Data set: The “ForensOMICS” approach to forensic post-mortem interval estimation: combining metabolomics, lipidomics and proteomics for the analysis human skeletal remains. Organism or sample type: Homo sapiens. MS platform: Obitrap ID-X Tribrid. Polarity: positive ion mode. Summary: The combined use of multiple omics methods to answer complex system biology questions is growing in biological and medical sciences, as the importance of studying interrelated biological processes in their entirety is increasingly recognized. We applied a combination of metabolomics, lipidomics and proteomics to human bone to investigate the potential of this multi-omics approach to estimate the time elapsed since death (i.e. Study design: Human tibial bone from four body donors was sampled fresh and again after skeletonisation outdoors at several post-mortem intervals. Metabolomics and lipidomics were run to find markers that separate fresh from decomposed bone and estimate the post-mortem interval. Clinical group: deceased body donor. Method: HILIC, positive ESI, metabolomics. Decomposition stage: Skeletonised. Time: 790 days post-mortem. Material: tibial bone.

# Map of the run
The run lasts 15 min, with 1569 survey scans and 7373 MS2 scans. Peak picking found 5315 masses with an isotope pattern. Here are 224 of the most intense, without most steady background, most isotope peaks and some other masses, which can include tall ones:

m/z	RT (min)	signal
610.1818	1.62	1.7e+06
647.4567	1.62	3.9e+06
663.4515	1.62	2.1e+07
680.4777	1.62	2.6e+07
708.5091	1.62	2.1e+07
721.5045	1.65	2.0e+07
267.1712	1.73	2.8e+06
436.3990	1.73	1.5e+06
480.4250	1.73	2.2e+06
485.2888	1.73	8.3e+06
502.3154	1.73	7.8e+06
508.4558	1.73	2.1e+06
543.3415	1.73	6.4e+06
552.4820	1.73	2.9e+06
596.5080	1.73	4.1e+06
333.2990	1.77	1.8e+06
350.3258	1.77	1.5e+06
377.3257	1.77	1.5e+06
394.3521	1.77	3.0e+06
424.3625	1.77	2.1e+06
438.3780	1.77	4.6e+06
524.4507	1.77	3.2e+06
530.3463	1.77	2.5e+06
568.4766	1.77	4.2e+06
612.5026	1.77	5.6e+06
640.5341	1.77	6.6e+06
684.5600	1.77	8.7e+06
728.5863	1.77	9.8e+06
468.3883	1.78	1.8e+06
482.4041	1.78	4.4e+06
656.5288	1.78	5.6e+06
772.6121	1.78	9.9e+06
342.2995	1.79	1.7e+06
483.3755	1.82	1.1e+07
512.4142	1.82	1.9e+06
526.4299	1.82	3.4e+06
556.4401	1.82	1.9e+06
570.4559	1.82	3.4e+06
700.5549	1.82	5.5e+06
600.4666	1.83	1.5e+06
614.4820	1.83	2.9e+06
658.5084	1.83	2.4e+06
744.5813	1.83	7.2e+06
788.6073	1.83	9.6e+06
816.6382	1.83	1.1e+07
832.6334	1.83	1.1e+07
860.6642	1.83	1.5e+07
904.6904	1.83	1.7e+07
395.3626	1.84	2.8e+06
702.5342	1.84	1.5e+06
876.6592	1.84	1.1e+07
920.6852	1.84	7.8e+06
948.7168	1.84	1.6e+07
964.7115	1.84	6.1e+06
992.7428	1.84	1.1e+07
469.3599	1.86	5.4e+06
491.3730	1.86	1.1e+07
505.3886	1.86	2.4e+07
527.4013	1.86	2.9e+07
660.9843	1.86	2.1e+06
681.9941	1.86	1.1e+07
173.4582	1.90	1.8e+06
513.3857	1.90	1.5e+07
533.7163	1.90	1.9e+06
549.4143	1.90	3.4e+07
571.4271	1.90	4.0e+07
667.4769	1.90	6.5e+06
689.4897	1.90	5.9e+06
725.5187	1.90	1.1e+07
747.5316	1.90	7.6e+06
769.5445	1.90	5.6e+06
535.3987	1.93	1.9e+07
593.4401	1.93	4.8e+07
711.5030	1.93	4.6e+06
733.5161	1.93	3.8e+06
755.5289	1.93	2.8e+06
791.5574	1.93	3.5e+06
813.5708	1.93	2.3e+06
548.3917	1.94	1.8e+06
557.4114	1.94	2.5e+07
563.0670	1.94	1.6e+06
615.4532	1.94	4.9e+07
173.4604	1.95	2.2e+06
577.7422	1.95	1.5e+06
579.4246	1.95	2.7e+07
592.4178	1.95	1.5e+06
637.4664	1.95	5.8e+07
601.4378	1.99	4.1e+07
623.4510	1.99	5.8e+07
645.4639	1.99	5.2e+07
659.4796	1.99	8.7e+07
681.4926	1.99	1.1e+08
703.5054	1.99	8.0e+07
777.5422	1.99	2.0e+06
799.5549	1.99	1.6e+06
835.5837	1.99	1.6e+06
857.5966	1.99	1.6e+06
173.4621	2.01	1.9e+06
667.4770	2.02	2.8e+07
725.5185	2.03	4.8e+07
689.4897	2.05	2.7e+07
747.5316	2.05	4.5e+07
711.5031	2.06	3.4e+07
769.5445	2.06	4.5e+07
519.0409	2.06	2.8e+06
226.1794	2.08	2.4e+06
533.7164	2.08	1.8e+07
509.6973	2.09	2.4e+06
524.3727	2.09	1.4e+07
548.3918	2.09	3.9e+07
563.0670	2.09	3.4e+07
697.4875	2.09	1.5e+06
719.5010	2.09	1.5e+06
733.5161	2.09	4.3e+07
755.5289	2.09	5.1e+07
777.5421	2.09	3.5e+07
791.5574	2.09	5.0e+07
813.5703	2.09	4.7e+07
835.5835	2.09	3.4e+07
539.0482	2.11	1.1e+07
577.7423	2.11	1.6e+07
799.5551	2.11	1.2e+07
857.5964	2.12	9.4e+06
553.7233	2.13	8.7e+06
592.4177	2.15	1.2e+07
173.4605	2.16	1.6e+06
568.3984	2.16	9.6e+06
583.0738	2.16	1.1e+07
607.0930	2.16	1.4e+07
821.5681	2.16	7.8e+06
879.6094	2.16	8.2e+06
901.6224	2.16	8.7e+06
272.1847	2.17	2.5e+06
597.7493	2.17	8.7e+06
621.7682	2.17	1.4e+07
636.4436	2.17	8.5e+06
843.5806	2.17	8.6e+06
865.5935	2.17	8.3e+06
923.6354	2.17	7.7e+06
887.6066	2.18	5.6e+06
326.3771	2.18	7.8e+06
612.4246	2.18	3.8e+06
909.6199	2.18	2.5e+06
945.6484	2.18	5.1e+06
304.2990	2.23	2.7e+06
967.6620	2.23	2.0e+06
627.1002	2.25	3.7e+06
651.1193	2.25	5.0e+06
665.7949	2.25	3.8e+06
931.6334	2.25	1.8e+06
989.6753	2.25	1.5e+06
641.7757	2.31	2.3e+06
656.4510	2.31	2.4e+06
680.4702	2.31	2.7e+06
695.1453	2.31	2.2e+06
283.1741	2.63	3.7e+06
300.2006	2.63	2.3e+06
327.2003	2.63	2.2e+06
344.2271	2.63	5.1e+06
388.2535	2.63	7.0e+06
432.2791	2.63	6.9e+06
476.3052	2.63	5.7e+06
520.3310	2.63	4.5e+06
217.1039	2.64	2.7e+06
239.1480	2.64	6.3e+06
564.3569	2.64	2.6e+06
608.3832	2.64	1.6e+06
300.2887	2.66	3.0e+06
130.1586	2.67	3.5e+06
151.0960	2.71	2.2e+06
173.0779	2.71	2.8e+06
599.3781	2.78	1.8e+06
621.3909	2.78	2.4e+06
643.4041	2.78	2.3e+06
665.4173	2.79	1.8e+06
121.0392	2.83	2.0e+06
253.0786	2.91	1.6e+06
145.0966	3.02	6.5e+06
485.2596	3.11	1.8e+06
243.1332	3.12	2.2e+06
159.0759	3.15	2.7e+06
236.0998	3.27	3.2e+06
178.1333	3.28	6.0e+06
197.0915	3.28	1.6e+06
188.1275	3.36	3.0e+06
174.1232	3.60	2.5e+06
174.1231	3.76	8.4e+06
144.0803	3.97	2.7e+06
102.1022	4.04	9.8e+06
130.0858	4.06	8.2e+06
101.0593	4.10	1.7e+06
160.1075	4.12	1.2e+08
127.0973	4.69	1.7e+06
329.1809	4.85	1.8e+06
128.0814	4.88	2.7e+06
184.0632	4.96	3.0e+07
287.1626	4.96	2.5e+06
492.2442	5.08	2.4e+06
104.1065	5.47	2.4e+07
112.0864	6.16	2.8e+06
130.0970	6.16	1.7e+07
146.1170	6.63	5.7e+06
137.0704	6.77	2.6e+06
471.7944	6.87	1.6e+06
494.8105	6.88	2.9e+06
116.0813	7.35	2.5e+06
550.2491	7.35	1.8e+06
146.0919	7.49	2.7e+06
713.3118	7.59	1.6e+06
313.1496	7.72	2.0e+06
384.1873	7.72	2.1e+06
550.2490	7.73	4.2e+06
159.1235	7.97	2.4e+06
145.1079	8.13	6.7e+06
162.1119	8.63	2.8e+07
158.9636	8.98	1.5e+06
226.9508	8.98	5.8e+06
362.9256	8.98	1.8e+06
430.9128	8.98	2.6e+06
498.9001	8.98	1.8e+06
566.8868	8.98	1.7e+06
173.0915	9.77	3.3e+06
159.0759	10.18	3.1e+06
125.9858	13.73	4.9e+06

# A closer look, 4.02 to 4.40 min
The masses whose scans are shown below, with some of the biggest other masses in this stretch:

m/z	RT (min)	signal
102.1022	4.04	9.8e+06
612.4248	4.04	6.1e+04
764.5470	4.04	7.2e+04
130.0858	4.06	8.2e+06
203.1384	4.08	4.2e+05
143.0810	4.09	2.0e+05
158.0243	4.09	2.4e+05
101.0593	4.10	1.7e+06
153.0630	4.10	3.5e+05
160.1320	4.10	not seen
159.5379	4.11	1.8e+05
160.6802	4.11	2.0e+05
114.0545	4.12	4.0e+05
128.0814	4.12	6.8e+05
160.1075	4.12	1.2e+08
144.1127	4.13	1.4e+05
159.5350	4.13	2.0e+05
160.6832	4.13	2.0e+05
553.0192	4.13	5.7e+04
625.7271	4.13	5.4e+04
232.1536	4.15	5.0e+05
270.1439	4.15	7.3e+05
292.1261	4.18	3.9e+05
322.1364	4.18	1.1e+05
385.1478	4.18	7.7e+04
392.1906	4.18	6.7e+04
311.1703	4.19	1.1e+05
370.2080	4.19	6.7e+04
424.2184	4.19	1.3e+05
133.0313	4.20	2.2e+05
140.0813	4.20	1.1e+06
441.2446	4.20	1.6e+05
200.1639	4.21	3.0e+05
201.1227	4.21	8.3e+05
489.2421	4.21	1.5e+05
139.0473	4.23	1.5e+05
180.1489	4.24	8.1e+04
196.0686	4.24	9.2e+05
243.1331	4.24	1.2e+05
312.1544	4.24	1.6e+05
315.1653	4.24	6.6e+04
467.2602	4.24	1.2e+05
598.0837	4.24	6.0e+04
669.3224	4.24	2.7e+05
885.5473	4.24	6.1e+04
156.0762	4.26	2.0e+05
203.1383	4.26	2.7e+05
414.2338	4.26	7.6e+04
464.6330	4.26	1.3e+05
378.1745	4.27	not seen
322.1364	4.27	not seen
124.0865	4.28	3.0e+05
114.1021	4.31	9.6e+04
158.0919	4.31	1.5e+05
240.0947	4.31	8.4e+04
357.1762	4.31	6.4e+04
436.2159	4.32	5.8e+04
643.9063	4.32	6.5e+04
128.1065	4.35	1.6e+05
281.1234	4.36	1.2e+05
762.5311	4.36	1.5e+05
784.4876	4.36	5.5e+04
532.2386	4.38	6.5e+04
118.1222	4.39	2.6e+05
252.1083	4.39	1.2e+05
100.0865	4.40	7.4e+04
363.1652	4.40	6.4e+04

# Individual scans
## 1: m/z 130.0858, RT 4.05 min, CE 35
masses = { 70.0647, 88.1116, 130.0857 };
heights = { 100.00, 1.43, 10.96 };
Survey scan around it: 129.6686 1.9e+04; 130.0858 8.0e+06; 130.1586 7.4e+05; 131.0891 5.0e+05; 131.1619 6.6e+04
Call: Ion formula C6H12NO2+; adduct and structure open.
Candidates for C6H11NO2 [M+H]+, with the chance of each: O=C(O)CC1CCCN1, p=0.15; Methyl D-prolinate, COC(=O)C1CCCN1, p=0.05; something else, p=0.80
Fragment ions: 130.0857 = precursor; 70.0647 = C4H8N+ loss of C2H4O2

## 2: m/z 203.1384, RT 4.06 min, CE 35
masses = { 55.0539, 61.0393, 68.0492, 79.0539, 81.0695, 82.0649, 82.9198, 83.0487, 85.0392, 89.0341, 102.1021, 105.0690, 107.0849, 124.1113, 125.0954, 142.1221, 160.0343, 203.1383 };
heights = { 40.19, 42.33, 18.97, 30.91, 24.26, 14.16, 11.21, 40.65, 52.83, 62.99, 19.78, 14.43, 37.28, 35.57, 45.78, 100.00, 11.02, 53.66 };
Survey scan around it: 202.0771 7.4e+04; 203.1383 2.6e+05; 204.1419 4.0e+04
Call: C9H19N2O3+; most likely C9H18N2O3 as [M+H]+. No structure assigned.
Fragment ions: 203.1383 = precursor; 142.1221 = C8H16NO+ loss of CH3NO2; 125.0954 = C8H13O+ loss of CH6N2O2; 124.1113 = C8H14N+ loss of CH5NO3; 107.0849 = C8H11+; 105.0690 = C8H9+; 89.0341 = C2H5N2O2+ loss of C7H14O; 85.0392 = C3H5N2O+ loss of C6H14O2; 83.0487 = C5H7O+ loss of C4H12N2O2; 82.0649 = C5H8N+ loss of C4H11NO3; 81.0695 = C6H9+ loss of C3H10N2O3; 79.0539 = C6H7+; 68.0492 = C4H6N+ loss of C5H13NO3; 55.0539 = C4H7+ loss of C5H12N2O3

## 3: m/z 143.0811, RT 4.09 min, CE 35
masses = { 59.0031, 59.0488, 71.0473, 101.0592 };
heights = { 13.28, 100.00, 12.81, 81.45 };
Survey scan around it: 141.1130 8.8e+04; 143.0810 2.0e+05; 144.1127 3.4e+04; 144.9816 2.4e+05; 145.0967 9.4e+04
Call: C6H11N2O2+; most likely C6H10N2O2 as [M+H]+. No structure assigned.
Fragment ions: 101.0592 = C5H9O2+ loss of CH2N2; 59.0488 = C3H7O+ loss of C3H4N2O

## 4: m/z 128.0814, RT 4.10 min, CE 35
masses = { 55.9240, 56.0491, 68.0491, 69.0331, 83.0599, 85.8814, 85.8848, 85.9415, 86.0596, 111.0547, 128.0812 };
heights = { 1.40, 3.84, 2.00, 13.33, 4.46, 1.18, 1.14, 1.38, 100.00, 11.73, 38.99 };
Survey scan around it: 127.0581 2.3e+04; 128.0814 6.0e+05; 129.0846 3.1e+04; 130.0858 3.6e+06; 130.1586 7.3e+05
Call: Ion formula C5H10N3O+; adduct and structure open.
Candidates, with the chance of each: 4-guanidinobutanoic acid, NC(N)=NCCCC(=O)O as [M+H-H2O]+, p=0.07; NC1=NCCCC(=O)N1 as [M+H]+ (in silico), p=0.04; something else, p=0.89
Fragment ions: 128.0812 = precursor; 111.0547 = C5H7N2O+ loss of NH3; 86.0596 = C4H8NO+ loss of CH2N2; 83.0599 = C4H7N2+ loss of CH3NO; 69.0331 = C4H5O+ loss of CH5N3

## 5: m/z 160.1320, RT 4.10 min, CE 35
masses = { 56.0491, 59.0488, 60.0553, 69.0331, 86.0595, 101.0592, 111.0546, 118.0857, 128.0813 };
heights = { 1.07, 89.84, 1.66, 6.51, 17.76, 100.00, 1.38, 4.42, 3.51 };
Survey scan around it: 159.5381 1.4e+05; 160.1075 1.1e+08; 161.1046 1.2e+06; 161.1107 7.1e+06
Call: Ion formula C8H18NO2+; adduct and structure open.
Fragment ions: 118.0857 = C5H12NO2+ loss of C3H6; 101.0592 = C5H9O2+ loss of C3H9N; 86.0595 = C4H8NO+ loss of C4H10O; 69.0331 = C4H5O+; 59.0488 = C3H7O+ loss of C5H11NO

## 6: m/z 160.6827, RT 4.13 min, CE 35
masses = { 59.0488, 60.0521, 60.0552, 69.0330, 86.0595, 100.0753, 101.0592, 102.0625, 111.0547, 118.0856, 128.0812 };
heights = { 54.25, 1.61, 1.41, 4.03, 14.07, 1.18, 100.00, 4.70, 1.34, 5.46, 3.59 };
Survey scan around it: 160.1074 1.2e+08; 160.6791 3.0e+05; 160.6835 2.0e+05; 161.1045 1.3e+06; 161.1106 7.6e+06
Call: No confident match or formula. The spectrum may be mixed.

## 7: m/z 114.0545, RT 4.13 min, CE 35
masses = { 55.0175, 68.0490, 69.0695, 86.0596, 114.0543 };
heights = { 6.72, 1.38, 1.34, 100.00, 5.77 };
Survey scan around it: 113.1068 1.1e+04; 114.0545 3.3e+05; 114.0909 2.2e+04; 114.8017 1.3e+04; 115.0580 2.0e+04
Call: Ion formula C5H8NO2+; adduct and structure open.
Candidates, with the chance of each: 5-aminolevulinic acid, NCC(=O)CCC(=O)O as [M+H-H2O]+, p=0.22; N=C1CCCC(=O)O1 as [M+H]+ (in silico), p=0.08; Glutarimide, O=C1CCCC(=O)N1 as [M+H]+, p=0.07; something else, p=0.63
Fragment ions: 114.0543 = precursor; 86.0596 = C4H8NO+ loss of CO; 55.0175 = C3H3O+ loss of C2H5NO

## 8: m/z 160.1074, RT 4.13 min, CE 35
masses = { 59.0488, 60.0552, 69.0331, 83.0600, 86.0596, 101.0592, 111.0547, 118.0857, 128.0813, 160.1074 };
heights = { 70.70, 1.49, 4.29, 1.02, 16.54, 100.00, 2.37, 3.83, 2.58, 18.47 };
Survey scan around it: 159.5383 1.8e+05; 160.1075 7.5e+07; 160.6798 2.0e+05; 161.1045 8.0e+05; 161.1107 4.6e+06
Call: C6H14N3O2+; most likely C6H13N3O2 as [M+H]+. No structure assigned. Likely class: Carboxylic acids and derivatives.
Candidates for C6H13N3O2 [M+H]+, with the chance of each: Guanidinobutyric acid methyl ester, COC(=O)CCCNC(=N)N, p=0.49; something else, p=0.51
Fragment ions: 160.1074 = precursor; 101.0592 = C5H9O2+ loss of CH5N3; 86.0596 = C4H8NO+ loss of C2H6N2O; 69.0331 = C4H5O+ loss of C2H9N3O; 59.0488 = C3H7O+ loss of C3H7N3O

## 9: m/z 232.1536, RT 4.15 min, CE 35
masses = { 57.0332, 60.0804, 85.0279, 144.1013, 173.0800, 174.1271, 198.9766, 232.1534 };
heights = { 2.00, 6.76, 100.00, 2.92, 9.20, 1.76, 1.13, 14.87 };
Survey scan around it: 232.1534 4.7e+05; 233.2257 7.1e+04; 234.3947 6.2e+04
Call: Lipid: CAR 4:0 (C11H21NO4, [M+H]+).
Fragment ions: 232.1534 = precursor; 173.0800 = C8H13O4+ loss of C3H9N; 85.0279 = C4H5O2+ loss of C7H17NO2; 60.0804 = C3H10N+ loss of C8H12O4

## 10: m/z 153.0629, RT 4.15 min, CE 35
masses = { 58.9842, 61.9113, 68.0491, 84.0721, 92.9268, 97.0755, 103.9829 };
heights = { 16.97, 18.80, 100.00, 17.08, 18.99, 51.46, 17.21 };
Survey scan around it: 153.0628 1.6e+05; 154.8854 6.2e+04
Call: Ion formula C5H10N2NaO2+; adduct and structure open. Another ion of the same compound would help confirm this.
Fragment ions: 68.0491 = C4H6N+ loss of CH4NNaO2

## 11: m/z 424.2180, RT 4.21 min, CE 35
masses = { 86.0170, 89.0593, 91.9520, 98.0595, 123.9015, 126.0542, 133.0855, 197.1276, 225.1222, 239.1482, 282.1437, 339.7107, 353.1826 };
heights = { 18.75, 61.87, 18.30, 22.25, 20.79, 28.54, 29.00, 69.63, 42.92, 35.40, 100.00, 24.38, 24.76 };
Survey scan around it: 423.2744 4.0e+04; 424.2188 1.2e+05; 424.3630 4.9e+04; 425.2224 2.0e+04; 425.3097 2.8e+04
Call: Unassigned.

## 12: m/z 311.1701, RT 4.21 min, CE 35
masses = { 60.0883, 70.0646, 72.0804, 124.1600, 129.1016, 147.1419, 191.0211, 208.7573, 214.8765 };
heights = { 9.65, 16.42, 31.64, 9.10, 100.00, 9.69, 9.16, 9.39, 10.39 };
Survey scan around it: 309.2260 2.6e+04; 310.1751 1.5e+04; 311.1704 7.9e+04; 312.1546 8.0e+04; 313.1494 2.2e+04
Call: C14H23N4O4+; most likely C14H22N4O4 as [M+H]+. No structure assigned.
Fragment ions: 129.1016 = C6H13N2O+ loss of C8H10N2O3; 72.0804 = C4H10N+; 70.0646 = C4H8N+

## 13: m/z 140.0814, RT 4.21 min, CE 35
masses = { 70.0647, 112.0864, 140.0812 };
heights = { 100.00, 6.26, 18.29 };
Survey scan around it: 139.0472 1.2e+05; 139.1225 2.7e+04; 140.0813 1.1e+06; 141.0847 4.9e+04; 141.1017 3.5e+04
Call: C6H10N3O+; most likely C6H9N3O as [M+H]+. No structure assigned.
Fragment ions: 140.0812 = precursor; 112.0864 = C5H10N3+ loss of CO; 70.0647 = C4H8N+ loss of C2H2N2O

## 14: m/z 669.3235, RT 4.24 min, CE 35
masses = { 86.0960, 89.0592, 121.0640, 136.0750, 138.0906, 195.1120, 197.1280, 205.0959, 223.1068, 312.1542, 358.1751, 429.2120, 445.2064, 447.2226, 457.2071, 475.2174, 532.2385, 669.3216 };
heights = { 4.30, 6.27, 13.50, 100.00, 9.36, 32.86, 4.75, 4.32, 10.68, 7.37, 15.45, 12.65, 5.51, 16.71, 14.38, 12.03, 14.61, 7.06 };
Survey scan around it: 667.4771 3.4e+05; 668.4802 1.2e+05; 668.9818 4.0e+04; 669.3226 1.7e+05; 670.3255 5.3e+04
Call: Tentative composition C33H45N6O9+.
Candidates for C33H44N6O9 [M+H]+, with the chance of each: CC(C)CC(NC(=O)C1CCC(=O)N1)C(=O)NC(CO)C(=O)NC(Cc1ccc(O)cc1)C(=O)NCC(=O)NCCc1ccc(O)cc1 (in silico), p=0.15; something else, p=0.85
Fragment ions: 669.3216 = precursor; 532.2385 = C25H34N5O8+ loss of C8H11NO; 445.2064 = C22H29N4O6+; 358.1751 = C19H24N3O4+; 312.1542 = C14H22N3O5+; 223.1068 = C11H15N2O3+; 205.0959 = C11H13N2O2+; 197.1280 = C10H17N2O2+; 195.1120 = C10H15N2O2+; 138.0906 = C8H12NO+; 136.0750 = C8H10NO+; 121.0640 = C8H9O+; 86.0960 = C5H12N+

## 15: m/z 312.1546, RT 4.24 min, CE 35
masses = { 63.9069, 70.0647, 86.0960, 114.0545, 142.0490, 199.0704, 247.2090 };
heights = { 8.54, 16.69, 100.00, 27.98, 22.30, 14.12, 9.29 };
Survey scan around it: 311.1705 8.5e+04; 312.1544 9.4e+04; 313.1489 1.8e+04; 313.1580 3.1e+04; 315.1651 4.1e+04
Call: Tentative composition C14H22N3O5+.
Fragment ions: 199.0704 = C8H11N2O4+ loss of C6H11NO; 142.0490 = C6H8NO3+ loss of C8H14N2O2; 114.0545 = C5H8NO2+ loss of C9H14N2O3; 86.0960 = C5H12N+; 70.0647 = C4H8N+

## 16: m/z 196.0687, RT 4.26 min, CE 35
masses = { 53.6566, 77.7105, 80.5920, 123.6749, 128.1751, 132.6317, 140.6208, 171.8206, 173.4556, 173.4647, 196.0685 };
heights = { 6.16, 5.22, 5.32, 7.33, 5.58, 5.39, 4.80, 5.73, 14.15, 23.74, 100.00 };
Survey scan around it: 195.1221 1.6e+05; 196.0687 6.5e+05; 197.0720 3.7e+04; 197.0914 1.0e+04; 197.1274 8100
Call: Tentative composition C6H11N3NaO3+. Another ion of the same compound would help confirm this.

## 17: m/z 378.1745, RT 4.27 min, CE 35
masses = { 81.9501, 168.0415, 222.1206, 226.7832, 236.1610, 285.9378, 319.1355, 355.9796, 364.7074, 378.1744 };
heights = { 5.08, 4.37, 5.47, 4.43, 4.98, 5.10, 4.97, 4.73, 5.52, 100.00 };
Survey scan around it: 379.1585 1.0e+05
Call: Tentative composition C16H28NO9+. A better scan would help confirm this.

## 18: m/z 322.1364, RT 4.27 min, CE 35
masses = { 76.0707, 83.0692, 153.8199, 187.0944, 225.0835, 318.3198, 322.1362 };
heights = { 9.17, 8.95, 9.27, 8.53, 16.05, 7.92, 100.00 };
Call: Tentative composition C13H21N3NaO5+. A better scan would help confirm this.

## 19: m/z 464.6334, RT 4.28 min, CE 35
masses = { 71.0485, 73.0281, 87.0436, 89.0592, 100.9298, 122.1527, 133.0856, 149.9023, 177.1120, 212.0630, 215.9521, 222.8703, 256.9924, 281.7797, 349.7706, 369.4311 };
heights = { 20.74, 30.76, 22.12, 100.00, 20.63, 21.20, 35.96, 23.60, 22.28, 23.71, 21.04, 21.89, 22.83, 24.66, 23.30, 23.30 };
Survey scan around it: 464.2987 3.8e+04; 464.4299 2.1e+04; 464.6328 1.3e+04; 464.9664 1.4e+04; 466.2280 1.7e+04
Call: No annotation. The spectrum may be mixed.

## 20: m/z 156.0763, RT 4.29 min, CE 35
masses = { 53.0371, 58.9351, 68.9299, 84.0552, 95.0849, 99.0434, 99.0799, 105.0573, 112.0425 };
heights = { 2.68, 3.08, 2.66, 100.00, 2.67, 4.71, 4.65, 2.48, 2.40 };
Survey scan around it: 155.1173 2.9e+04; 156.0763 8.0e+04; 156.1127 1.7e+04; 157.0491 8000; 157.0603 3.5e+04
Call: C6H10N3O2+; most likely C6H9N3O2 as [M+H]+. No structure assigned.
Fragment ions: 99.0434 = C5H7O2+ loss of CH3N3; 84.0552 = C3H6N3+ loss of C3H4O2

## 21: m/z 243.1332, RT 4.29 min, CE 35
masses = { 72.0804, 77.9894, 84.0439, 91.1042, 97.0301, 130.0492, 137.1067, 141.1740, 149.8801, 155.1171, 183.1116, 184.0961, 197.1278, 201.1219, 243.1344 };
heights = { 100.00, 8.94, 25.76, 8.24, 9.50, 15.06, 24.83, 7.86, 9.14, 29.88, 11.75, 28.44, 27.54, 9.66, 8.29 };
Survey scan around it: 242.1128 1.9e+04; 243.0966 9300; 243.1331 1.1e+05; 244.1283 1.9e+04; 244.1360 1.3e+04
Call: C11H19N2O4+; most likely C11H18N2O4 as [M+H]+. No structure assigned.
Candidates for C11H18N2O4 [M+H]+, with the chance of each: CC(=O)NC(CCC(=O)N1CCCC1)C(=O)O (in silico), p=0.15; something else, p=0.85
Fragment ions: 243.1344 = precursor; 201.1219 = C9H17N2O3+ loss of C2H2O; 197.1278 = C10H17N2O2+ loss of CH2O2; 184.0961 = C9H14NO3+ loss of C2H5NO; 183.1116 = C9H15N2O2+ loss of C2H4O2; 155.1171 = C8H15N2O+ loss of C3H4O3; 137.1067 = C8H13N2+ loss of C3H6O4; 130.0492 = C5H8NO3+ loss of C6H11NO; 84.0439 = C4H6NO+ loss of C7H13NO3; 72.0804 = C4H10N+ loss of C7H9NO4

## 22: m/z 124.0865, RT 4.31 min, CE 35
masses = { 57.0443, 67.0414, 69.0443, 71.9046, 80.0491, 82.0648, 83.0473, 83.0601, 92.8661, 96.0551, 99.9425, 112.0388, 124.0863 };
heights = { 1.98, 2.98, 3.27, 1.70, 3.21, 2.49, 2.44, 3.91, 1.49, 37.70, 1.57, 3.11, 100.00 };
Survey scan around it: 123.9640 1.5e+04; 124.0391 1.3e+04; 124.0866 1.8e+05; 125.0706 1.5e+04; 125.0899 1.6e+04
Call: Ion formula C6H10N3+; adduct and structure open.
Fragment ions: 124.0863 = precursor; 96.0551 = C4H6N3+ loss of C2H4; 83.0601 = C4H7N2+ loss of C2H3N; 82.0648 = C5H8N+ loss of CH2N2; 80.0491 = C5H6N+ loss of CH4N2; 69.0443 = C3H5N2+ loss of C3H5N; 57.0443 = C2H5N2+ loss of C4H5N

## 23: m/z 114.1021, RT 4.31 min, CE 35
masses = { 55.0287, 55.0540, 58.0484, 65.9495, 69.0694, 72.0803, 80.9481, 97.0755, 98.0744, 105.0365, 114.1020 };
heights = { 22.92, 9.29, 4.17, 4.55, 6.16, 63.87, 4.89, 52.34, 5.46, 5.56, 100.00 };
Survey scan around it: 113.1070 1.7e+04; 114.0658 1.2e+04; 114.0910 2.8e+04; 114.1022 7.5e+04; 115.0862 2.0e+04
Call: C5H12N3+; most likely C5H11N3 as [M+H]+. No structure assigned.
Candidates for C5H11N3 [M+H]+, with the chance of each: 2-but-3-enylguanidine, C=CCCN=C(N)N, p=0.05; pyrrolidine-1-carboximidamide, N=C(N)N1CCCC1, p=0.05; 4,5,6,7-tetrahydro-1H-1,3-diazepin-2-amine, NC1=NCCCCN1, p=0.03; something else, p=0.87
Fragment ions: 114.1020 = precursor; 97.0755 = C5H9N2+ loss of NH3; 72.0803 = C4H10N+ loss of CH2N2; 55.0540 = C4H7+ loss of CH5N3; 55.0287 = C2H3N2+ loss of C3H9N

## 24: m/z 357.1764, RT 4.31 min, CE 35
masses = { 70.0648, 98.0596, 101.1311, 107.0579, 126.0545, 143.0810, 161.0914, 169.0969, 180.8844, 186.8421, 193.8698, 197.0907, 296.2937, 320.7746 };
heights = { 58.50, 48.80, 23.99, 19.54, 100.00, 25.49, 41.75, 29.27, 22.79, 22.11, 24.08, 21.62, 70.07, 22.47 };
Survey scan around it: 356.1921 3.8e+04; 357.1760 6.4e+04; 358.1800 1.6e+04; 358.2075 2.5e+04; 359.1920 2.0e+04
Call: Unknown.

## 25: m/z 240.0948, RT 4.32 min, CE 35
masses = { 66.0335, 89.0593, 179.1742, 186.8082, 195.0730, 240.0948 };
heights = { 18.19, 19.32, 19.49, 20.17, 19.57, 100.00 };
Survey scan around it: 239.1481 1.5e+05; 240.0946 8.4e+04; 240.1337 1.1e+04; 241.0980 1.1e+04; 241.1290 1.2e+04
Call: Tentative composition C8H15N3NaO4+. Another ion of the same compound would help confirm this.
Fragment ions: 240.0948 = precursor; 195.0730 = C7H12N2NaO3+ loss of CH3NO; 89.0593 = C4H9O2+ loss of C4H6N3NaO2; 66.0335 = C4H4N+ loss of C4H11N2NaO4

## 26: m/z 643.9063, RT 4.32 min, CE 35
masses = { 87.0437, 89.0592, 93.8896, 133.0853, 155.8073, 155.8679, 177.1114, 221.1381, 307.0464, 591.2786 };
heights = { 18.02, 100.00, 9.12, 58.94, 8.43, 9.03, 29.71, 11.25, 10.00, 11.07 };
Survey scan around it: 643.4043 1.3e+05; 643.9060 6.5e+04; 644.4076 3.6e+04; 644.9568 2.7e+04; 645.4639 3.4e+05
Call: Not annotated. The spectrum may be mixed.

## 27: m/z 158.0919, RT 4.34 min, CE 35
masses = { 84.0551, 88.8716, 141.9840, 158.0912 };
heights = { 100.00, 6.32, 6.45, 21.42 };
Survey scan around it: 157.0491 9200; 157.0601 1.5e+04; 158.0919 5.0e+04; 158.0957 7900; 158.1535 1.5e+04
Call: C6H12N3O2+; most likely C6H11N3O2 as [M+H]+. No structure assigned.
Fragment ions: 158.0912 = precursor; 84.0551 = C3H6N3+ loss of C3H6O2

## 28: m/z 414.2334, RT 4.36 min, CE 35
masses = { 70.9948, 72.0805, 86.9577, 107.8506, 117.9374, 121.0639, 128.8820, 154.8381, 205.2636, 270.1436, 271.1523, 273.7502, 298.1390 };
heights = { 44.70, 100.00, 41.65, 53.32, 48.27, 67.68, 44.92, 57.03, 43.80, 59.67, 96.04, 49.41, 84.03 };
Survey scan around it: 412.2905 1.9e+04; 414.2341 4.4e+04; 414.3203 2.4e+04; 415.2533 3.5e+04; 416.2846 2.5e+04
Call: Tentative composition C18H32N5O6+. Another ion of the same compound would help confirm this.
Fragment ions: 298.1390 = C13H20N3O5+ loss of C5H12N2O; 271.1523 = C14H23O5+ loss of C4H9N5O; 270.1436 = C12H20N3O4+ loss of C6H12N2O2; 121.0639 = C8H9O+; 72.0805 = C4H10N+

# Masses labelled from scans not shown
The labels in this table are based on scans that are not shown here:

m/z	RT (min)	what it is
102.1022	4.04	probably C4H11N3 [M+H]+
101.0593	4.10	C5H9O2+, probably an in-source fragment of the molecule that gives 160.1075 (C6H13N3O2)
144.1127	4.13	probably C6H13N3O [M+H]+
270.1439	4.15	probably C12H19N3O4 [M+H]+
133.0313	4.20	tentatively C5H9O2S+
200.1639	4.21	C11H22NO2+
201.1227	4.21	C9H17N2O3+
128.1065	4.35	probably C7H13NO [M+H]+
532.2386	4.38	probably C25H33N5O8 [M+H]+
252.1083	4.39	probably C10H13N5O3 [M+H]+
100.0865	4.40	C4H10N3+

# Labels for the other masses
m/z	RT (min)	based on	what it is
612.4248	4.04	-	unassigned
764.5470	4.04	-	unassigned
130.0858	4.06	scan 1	C6H12NO2+
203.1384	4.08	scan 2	probably C9H18N2O3 [M+H]+
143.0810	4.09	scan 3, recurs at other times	probably C6H10N2O2 [M+H]+ (perhaps background, or a peak's tail)
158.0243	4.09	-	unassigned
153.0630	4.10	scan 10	probably C5H10N2NaO2+
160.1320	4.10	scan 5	C8H18NO2+ (not in the survey scan, so doubtful)
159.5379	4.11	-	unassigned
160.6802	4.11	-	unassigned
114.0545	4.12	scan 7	C5H8NO2+
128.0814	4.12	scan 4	C5H10N3O+
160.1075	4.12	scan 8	probably C6H13N3O2 [M+H]+
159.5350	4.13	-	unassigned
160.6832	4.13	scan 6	unassigned
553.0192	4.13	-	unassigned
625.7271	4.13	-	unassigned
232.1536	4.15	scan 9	CAR 4:0, C11H21NO4 [M+H]+
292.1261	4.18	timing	probably [M+Na]+ of the molecule that gives 270.1439 (C12H19N3O4)
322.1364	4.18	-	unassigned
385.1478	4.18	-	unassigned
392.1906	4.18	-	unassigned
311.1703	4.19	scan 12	probably C14H22N4O4 [M+H]+
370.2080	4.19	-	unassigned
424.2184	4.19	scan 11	unassigned
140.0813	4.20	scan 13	probably C6H9N3O [M+H]+
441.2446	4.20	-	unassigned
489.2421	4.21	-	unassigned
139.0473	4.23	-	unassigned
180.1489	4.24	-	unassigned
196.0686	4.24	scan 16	tentatively C6H11N3NaO3+
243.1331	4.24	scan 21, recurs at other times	probably C11H18N2O4 [M+H]+ (perhaps background, or a peak's tail)
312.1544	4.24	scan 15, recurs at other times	tentatively C14H22N3O5+ (perhaps background, or a peak's tail)
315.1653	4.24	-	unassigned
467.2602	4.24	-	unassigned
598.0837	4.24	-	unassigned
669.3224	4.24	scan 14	tentatively C33H45N6O9+
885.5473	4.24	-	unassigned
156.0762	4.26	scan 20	probably C6H9N3O2 [M+H]+
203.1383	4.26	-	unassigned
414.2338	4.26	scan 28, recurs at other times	tentatively C18H32N5O6+ (perhaps background, or a peak's tail)
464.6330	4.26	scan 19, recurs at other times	unassigned (perhaps background, or a peak's tail)
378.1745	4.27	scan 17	tentatively C16H28NO9+ (not in the survey scan, so doubtful)
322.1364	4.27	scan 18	tentatively C13H21N3NaO5+ (not in the survey scan, so doubtful)
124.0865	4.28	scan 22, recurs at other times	C6H10N3+ (perhaps background, or a peak's tail)
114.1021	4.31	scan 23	probably C5H11N3 [M+H]+
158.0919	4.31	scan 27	probably C6H11N3O2 [M+H]+
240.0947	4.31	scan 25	tentatively C8H15N3NaO4+
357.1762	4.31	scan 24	unassigned
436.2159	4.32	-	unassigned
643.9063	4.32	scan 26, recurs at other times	unassigned (perhaps background, or a peak's tail)
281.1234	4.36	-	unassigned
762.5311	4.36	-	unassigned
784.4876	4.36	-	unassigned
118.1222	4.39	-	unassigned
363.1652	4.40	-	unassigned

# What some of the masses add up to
- At 4.12 min, 2 masses probably come from one molecule, C6H13N3O2: 160.1075 [M+H]+ and 101.0593 fragment.
- At 4.15 min, 2 masses probably come from one molecule, C12H19N3O4: 270.1439 [M+H]+ and 292.1261 [M+Na]+.